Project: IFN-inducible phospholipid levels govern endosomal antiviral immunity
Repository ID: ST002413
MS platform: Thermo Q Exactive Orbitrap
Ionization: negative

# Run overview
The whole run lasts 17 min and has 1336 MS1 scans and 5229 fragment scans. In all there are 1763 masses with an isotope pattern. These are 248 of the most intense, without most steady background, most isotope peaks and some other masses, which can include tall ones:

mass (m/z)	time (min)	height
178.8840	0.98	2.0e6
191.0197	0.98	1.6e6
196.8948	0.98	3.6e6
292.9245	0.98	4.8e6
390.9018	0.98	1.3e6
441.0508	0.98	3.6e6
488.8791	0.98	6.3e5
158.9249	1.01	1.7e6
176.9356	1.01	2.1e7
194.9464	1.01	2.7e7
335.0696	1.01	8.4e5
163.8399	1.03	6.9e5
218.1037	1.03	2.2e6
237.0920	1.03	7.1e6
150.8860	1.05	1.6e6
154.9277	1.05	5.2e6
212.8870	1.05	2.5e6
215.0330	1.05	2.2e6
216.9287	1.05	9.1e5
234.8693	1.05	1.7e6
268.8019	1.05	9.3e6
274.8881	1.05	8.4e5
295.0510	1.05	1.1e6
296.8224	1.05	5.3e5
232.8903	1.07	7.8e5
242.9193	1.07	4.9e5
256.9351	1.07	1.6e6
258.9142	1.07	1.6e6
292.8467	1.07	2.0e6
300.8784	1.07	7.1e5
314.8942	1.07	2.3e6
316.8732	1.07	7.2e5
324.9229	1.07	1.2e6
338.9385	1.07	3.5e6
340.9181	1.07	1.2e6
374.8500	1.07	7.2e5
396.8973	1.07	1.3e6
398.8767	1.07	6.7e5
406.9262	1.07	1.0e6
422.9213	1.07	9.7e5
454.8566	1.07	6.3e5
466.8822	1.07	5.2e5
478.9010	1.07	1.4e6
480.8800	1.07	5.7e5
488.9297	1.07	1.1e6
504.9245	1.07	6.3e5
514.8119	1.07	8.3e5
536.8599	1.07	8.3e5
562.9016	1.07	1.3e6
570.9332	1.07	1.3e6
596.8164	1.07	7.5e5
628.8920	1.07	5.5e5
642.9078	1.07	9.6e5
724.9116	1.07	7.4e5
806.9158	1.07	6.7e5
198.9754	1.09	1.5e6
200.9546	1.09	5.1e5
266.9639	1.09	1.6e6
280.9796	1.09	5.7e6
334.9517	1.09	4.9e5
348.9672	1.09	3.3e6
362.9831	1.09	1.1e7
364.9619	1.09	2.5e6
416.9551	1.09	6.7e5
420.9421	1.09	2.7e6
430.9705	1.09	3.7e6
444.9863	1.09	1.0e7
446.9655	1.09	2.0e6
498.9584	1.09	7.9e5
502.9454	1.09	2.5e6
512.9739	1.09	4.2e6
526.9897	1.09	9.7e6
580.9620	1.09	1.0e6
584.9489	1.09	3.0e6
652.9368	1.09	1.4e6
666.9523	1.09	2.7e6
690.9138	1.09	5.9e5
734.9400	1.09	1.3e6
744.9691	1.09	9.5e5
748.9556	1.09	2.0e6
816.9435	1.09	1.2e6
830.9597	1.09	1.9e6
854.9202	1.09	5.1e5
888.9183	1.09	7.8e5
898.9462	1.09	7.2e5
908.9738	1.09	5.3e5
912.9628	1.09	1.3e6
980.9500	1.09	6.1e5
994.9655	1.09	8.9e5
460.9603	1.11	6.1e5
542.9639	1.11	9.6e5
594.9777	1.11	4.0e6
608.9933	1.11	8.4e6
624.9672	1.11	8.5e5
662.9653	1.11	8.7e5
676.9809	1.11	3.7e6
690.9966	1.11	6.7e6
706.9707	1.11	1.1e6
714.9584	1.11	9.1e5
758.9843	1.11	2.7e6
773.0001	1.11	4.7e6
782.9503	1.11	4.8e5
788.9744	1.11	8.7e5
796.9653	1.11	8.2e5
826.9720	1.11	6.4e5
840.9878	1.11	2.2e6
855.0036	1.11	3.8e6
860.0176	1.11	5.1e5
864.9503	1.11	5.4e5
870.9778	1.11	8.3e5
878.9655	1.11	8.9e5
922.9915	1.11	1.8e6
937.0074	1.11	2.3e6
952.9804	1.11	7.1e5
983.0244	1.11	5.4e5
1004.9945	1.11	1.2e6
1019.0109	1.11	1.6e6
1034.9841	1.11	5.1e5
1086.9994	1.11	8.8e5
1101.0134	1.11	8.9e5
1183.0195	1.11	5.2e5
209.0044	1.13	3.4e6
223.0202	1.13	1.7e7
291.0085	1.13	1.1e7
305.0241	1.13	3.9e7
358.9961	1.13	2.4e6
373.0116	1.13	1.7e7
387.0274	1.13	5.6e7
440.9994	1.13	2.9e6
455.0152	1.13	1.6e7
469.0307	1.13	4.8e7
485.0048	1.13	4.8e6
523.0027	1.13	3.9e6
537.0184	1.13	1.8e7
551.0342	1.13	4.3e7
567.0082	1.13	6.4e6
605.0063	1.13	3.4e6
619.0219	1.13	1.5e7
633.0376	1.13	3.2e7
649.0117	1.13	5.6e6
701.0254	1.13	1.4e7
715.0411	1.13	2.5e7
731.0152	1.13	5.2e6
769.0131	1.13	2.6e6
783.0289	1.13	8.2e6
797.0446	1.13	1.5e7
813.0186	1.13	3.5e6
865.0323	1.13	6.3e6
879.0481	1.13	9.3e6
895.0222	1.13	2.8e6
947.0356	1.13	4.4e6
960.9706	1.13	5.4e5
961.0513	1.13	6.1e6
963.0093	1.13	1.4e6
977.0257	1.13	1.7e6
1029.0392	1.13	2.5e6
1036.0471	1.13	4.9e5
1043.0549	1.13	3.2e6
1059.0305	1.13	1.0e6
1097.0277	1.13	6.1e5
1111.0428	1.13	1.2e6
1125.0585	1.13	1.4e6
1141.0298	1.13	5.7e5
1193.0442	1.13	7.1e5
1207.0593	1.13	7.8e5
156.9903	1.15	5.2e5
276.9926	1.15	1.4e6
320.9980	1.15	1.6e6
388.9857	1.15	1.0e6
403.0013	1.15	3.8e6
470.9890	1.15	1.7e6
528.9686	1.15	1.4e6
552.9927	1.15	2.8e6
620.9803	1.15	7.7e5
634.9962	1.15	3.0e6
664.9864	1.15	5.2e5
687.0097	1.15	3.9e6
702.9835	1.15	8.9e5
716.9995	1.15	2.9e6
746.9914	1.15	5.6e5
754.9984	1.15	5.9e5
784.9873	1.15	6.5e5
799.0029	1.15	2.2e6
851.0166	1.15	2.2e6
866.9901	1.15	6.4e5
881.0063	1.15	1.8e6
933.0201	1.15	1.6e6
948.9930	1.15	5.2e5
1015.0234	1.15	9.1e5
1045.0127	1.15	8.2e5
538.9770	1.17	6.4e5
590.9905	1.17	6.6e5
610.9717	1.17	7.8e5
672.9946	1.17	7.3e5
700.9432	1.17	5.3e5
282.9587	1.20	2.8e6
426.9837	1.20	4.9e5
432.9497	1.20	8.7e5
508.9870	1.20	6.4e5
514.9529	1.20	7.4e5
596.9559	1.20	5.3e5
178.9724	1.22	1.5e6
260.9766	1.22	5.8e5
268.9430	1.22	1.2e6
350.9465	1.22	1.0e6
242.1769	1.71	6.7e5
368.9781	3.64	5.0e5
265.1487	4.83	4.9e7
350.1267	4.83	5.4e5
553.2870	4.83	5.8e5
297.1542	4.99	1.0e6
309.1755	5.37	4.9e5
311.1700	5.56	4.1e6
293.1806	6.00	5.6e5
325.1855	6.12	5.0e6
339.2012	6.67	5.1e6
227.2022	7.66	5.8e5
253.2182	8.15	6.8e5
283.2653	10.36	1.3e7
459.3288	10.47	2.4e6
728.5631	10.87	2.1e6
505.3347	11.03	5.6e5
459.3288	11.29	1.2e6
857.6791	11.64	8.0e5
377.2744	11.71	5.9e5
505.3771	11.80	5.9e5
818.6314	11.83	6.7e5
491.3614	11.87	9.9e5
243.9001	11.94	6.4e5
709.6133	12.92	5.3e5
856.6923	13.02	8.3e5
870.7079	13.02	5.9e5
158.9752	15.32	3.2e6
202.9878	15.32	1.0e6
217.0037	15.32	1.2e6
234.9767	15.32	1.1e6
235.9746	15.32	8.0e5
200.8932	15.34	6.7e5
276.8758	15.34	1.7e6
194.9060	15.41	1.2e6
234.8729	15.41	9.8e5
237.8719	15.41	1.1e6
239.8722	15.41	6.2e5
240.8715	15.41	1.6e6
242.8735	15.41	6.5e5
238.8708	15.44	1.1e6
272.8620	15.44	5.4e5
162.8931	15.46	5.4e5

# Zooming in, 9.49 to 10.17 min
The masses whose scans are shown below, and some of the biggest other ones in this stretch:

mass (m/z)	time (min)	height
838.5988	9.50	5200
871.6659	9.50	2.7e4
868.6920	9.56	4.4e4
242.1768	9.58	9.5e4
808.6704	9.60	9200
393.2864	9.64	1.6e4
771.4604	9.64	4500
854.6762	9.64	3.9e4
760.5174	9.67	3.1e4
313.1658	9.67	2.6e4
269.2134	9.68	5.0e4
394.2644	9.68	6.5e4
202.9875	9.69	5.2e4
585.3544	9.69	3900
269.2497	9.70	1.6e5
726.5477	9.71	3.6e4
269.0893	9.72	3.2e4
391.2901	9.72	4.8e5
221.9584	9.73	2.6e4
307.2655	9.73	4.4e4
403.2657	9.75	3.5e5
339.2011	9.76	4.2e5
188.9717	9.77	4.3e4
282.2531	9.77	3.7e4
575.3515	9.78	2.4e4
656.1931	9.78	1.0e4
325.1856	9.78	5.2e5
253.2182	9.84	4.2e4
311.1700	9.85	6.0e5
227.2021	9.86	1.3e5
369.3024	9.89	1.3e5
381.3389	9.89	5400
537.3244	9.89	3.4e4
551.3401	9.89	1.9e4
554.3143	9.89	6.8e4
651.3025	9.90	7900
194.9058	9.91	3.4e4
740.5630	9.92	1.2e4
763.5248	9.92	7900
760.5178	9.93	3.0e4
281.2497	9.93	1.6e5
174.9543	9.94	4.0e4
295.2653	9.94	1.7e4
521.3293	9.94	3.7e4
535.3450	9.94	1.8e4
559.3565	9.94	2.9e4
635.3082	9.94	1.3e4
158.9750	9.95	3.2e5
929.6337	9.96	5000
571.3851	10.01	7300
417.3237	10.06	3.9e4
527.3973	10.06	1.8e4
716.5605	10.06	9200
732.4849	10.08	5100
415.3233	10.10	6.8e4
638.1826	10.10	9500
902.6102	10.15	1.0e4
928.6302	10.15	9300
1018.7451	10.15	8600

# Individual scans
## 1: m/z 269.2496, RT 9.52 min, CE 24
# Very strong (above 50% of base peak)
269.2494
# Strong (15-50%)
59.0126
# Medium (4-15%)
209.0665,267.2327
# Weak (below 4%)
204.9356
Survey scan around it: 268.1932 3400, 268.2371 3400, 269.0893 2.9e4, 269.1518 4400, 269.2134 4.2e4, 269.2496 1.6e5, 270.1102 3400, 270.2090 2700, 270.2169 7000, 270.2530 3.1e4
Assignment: C17H33O2-; most likely C17H34O2 as [M-H]-. No structure assigned. Likely class: Fatty Acyls.
Chance of each structure for C17H34O2 [M-H]-:
  17-hydroxyheptadecanal, O=CCCCCCCCCCCCCCCCCO, p=0.14
  heptadec-4-ene-1,2-diol, CCCCCCCCCCCCC=CCC(O)CO, p=0.07
  17-hydroxyheptadecan-2-one, CC(=O)CCCCCCCCCCCCCCCO, p=0.04
  not listed, p=0.75
Annotated peaks:
  m/z 59.0126 C2H3O2-
  m/z 269.2494 precursor

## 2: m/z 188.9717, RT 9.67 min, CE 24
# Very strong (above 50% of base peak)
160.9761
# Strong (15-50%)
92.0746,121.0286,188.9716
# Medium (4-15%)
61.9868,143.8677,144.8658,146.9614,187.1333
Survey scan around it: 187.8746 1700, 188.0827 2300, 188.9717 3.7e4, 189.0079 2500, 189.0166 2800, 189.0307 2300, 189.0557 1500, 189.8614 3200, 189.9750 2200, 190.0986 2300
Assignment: Neutral losses: CO to 160.9761, C2H2O to 146.9614. Formula: undetermined. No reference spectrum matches.

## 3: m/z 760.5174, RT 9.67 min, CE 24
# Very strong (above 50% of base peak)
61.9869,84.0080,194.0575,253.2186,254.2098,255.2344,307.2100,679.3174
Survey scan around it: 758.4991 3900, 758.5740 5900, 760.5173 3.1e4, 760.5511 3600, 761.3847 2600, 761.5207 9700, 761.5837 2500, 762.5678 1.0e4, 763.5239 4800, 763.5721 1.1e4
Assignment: Ion formula probably C40H75NO10P-. A better scan would help confirm this.
Annotated peaks:
  m/z 84.0080 C3H2NO2-
  m/z 194.0575 C6H13NO4P-
  m/z 253.2186 C16H29O2-
  m/z 255.2344 C16H31O2-
  m/z 307.2100 C22H27O-

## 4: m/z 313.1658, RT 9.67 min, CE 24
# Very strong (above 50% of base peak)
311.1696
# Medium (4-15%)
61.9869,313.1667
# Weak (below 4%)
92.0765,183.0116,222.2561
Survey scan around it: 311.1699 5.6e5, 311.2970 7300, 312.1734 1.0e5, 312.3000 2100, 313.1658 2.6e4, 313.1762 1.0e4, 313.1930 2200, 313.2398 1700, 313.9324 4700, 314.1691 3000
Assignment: Ion formula probably C17H27O3S-. The selected precursor is its M+2 isotope peak.

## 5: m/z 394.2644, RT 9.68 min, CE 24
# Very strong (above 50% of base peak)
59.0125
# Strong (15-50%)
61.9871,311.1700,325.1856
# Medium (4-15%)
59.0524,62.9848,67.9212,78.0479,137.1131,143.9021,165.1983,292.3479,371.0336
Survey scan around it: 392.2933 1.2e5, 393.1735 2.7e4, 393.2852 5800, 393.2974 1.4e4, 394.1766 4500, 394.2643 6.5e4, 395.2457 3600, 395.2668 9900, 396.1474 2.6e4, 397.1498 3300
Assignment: Candidate ion formulas, none certain: C19H40NO5S- 0.14. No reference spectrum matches.

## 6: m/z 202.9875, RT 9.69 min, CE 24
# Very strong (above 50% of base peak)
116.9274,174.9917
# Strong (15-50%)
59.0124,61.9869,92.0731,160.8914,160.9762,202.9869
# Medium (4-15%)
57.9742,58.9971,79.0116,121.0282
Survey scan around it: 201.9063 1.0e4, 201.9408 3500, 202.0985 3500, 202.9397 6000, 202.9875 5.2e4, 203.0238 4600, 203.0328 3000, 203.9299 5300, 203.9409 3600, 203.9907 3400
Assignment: Neutral losses: CO to 174.9917, C2H2O to 160.9762. Formula: undetermined. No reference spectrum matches.

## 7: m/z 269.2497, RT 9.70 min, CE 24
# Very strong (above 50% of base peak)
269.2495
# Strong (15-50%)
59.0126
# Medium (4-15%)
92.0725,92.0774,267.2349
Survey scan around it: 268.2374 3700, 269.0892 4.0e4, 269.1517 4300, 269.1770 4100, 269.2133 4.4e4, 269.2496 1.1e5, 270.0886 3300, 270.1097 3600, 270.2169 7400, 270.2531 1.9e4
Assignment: C17H33O2-; most likely C17H34O2 as [M-H]-. No structure assigned.

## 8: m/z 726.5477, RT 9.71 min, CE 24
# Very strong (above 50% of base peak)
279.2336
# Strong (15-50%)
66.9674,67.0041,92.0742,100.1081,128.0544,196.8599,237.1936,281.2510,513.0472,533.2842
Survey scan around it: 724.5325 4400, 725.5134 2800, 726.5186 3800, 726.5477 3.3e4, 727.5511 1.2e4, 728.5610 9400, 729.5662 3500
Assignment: Ion formula probably C41H77NO7P-. Some main peaks are unassigned, so the spectrum may be mixed.

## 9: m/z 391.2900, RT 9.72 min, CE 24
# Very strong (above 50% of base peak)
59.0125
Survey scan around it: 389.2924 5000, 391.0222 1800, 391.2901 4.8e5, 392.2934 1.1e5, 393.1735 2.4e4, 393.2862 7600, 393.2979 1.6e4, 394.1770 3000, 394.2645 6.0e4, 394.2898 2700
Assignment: Candidate ion formulas, none certain: C21H43O4S- 0.19. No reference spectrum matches.

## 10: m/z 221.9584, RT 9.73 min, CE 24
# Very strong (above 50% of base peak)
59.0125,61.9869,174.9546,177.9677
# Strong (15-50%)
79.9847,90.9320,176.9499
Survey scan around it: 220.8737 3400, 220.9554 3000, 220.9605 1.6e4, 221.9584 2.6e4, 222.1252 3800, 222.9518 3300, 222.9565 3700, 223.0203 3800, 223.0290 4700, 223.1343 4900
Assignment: Likely inorganic or metal-containing ion.

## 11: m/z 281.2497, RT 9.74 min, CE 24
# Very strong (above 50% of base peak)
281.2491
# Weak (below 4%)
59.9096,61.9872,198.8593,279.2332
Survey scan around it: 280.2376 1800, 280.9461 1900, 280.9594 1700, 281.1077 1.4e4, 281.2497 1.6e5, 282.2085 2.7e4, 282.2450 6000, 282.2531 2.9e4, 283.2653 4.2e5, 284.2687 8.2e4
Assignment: Ion formula probably C18H33O2-. May be an in-source fragment.

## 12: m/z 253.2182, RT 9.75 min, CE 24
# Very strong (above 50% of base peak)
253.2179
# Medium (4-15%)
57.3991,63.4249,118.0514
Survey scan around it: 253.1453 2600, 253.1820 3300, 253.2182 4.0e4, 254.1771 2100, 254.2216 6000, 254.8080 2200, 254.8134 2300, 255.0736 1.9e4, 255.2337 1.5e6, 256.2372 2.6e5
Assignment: Ion formula probably C16H29O2-. A better scan would help confirm this.

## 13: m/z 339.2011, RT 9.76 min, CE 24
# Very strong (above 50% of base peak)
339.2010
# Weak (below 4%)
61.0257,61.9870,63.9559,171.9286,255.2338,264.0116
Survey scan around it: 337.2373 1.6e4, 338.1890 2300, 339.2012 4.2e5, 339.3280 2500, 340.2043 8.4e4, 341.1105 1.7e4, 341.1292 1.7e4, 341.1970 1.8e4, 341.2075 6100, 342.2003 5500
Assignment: Ion formula probably C19H31O3S-. A better scan would help confirm this.

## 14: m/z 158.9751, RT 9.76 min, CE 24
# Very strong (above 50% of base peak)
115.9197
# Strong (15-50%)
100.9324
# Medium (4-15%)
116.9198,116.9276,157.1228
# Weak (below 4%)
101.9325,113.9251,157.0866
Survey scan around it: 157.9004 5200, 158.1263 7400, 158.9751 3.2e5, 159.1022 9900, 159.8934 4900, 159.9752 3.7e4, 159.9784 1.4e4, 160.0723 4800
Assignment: Likely inorganic or metal-containing ion.

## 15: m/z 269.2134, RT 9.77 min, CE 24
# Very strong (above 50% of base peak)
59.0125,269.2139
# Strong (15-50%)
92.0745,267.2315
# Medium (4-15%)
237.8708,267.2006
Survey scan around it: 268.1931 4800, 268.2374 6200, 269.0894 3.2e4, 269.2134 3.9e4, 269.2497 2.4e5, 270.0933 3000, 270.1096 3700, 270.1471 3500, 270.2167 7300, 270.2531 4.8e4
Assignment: Candidate ion formulas, none certain: C16H29O3- 0.30. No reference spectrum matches. The spectrum may be mixed.

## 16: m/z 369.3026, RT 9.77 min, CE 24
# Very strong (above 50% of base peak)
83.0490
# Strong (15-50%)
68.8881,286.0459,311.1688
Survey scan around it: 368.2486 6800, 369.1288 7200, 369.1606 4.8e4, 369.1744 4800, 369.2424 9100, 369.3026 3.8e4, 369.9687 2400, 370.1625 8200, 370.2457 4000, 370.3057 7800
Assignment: C22H41O4-; most likely C22H42O4 as [M-H]-. No structure assigned. Likely class: Fatty Acyls. A better scan would help confirm this. The spectrum may be mixed.
Annotated peaks:
  m/z 83.0490 C5H7O-

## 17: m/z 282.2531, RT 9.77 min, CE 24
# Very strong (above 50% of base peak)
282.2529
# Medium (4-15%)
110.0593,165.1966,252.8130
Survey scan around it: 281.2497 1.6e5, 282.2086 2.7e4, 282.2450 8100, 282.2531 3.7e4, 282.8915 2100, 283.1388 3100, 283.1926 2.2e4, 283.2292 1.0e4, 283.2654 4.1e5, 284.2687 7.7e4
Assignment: Ion formula probably C18H33O2-. The selected precursor is its M+1 isotope peak. The spectrum may be mixed.

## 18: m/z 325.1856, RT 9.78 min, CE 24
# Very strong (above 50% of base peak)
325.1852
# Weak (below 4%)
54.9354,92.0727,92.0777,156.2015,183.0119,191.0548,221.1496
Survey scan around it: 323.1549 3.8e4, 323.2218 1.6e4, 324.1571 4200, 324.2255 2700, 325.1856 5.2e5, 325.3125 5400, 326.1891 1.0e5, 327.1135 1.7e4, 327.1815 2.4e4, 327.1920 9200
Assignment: C18H29O3S-; most likely C18H30O3S as [M-H]-. No structure assigned.

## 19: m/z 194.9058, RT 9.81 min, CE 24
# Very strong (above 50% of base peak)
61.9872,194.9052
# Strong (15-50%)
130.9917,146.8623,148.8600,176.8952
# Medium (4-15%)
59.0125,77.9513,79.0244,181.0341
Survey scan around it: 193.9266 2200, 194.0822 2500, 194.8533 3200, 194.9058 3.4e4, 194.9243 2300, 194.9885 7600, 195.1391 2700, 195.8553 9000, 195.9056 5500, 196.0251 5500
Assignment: Likely inorganic or metal-containing ion.

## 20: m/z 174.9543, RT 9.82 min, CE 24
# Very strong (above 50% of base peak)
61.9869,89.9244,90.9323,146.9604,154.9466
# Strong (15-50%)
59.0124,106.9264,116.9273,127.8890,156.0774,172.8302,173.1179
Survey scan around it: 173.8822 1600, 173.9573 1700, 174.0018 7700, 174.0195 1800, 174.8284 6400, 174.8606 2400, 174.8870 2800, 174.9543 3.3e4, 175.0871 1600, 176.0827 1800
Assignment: Likely inorganic or metal-containing ion.

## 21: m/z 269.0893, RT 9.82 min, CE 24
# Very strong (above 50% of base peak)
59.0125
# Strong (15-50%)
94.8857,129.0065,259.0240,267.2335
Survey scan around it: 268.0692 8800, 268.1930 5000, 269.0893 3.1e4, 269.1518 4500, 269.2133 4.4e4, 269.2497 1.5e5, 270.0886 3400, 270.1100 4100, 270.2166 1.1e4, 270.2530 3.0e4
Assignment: Candidate ion formulas, none certain: C10H13N4O5- 0.19. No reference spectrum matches. The spectrum may be mixed.

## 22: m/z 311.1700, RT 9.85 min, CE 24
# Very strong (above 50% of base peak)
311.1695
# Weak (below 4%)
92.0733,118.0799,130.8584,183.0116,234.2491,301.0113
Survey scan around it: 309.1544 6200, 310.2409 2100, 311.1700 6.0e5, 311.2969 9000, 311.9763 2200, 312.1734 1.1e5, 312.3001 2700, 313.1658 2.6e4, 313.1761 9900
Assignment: The ion is C17H27O3S-. A better scan would help confirm this.

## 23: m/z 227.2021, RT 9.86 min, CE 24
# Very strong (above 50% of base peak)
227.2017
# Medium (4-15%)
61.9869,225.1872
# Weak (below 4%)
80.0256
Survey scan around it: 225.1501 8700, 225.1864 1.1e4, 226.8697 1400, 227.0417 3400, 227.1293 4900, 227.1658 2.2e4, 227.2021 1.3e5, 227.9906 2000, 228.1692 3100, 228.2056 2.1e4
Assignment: Ion formula probably C14H27O2-.

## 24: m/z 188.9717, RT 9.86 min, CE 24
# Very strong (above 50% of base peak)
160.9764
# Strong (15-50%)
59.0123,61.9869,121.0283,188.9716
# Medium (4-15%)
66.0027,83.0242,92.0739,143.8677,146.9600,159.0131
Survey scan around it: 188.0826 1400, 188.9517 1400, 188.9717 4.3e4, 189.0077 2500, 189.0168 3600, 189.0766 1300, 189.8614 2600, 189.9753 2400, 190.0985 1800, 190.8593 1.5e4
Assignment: Neutral losses: CO to 160.9764. Formula: undetermined. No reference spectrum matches.

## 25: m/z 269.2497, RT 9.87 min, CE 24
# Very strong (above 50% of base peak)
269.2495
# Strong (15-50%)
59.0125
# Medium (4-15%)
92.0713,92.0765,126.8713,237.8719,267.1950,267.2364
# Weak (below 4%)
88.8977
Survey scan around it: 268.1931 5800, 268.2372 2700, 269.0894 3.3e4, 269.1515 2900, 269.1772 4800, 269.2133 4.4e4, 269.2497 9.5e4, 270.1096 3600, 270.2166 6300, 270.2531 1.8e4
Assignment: C17H33O2-; most likely C17H34O2 as [M-H]-. No structure assigned.

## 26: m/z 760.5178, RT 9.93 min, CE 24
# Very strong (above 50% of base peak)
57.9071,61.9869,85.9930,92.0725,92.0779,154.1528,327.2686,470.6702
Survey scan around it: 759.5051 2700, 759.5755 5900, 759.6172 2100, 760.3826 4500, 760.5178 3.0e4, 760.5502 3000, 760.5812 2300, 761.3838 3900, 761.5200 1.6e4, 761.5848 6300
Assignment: Ion formula probably C40H75NO10P-. A better scan would help confirm this.

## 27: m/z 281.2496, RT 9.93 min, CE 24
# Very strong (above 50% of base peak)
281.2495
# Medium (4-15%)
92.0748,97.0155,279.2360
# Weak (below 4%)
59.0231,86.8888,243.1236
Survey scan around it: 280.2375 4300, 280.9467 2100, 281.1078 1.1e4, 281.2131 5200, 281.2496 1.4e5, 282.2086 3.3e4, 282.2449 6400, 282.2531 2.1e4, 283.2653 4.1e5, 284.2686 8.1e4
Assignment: The ion is C18H33O2-. May be an in-source fragment.

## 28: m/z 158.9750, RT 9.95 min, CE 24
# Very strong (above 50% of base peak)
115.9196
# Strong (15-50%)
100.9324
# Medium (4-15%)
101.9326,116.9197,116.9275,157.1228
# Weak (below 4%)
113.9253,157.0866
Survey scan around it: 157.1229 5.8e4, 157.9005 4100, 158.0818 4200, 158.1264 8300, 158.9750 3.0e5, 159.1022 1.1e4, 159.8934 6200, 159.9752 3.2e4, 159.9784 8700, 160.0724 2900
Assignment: Likely inorganic or metal-containing ion.

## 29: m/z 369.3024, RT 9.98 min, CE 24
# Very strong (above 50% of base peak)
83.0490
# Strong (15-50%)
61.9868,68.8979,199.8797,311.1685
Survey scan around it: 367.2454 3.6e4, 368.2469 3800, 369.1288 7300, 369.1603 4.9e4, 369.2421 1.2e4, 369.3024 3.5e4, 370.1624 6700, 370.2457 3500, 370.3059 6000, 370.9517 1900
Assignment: The ion is C22H41O4-. A better scan would help confirm this. Some main peaks are unassigned, so the spectrum may be mixed. The spectrum may be mixed.

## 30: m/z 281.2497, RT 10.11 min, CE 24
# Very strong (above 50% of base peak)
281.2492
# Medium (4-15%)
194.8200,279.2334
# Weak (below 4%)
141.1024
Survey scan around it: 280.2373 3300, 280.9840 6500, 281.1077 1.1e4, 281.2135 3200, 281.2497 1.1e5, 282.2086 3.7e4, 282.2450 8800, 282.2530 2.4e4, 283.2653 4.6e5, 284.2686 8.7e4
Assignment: Ion formula probably C18H33O2-. A better scan would help confirm this.

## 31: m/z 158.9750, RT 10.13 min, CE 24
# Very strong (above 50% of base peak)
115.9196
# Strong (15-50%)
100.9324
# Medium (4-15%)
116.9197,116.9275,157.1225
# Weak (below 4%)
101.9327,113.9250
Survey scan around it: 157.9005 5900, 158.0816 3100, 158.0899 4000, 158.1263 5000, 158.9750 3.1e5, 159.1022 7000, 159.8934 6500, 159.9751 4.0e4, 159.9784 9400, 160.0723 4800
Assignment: Likely inorganic or metal-containing ion.

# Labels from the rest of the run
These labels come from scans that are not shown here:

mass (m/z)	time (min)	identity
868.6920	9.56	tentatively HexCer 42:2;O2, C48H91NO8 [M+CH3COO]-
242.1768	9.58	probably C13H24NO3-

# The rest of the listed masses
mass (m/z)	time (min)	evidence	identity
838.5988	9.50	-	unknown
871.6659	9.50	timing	probably [M+NO3]- of the molecule that gives 868.6920 (tentatively HexCer 42:2;O2)
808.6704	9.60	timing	probably [M-H]- of the molecule that gives 868.6920 (tentatively HexCer 42:2;O2)
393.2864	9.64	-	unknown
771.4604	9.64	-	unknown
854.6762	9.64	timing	probably [M+HCOO]- of the molecule that gives 868.6920 (tentatively HexCer 42:2;O2)
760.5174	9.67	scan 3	tentatively C40H75NO10P-
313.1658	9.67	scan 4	perhaps an isotope peak of C17H27O3S-
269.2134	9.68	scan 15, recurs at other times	unknown (perhaps background, or a peak's tail)
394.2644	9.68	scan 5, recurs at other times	unknown (perhaps background, or a peak's tail)
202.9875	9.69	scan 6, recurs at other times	unknown (perhaps background, or a peak's tail)
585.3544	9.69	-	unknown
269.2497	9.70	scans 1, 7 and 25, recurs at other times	probably C17H34O2 [M-H]- (perhaps background, or a peak's tail)
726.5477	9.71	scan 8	tentatively C41H77NO7P- (the spectrum may be mixed)
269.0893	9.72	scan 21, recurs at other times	unknown (perhaps background, or a peak's tail)
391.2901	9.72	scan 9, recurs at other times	unknown (perhaps background, or a peak's tail)
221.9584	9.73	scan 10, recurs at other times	probably an inorganic or metal-containing ion (perhaps background, or a peak's tail)
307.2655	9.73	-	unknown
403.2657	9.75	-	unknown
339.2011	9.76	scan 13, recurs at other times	tentatively C19H31O3S- (perhaps background, or a peak's tail)
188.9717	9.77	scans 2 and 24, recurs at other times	unknown (perhaps background, or a peak's tail)
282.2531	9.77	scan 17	perhaps an isotope peak of C18H33O2-
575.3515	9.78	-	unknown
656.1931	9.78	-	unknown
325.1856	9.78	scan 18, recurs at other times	probably C18H30O3S [M-H]- (perhaps background, or a peak's tail)
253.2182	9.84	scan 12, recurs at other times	tentatively C16H29O2- (perhaps background, or a peak's tail)
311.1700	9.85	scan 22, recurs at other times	probably C17H27O3S- (perhaps background, or a peak's tail)
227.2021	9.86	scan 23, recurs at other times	tentatively C14H27O2- (perhaps background, or a peak's tail)
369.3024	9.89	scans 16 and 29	probably C22H42O4 [M-H]- (the spectrum may be mixed)
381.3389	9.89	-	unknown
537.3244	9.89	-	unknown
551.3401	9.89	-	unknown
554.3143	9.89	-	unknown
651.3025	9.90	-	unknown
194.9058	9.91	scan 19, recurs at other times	probably an inorganic or metal-containing ion (perhaps background, or a peak's tail)
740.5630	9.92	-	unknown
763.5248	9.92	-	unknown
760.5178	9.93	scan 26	tentatively C40H75NO10P-
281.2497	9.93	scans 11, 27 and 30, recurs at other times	tentatively C18H33O2- (perhaps background, or a peak's tail)
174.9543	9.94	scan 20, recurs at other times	probably an inorganic or metal-containing ion (perhaps background, or a peak's tail)
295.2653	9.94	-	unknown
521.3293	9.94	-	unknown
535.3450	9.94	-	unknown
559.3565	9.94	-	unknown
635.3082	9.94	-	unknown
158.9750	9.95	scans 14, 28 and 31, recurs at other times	probably an inorganic or metal-containing ion (perhaps background, or a peak's tail)
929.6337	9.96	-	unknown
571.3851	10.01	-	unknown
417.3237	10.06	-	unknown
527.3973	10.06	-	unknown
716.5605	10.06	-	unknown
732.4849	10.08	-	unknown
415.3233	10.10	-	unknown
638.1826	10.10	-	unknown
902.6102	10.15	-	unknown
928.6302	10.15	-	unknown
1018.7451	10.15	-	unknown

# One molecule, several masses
- At 9.56 min, 4 masses probably come from one molecule, tentatively HexCer 42:2;O2 (C48H91NO8): 868.6920 [M+CH3COO]-, 808.6704 [M-H]-, 854.6762 [M+HCOO]- and 871.6659 [M+NO3]-.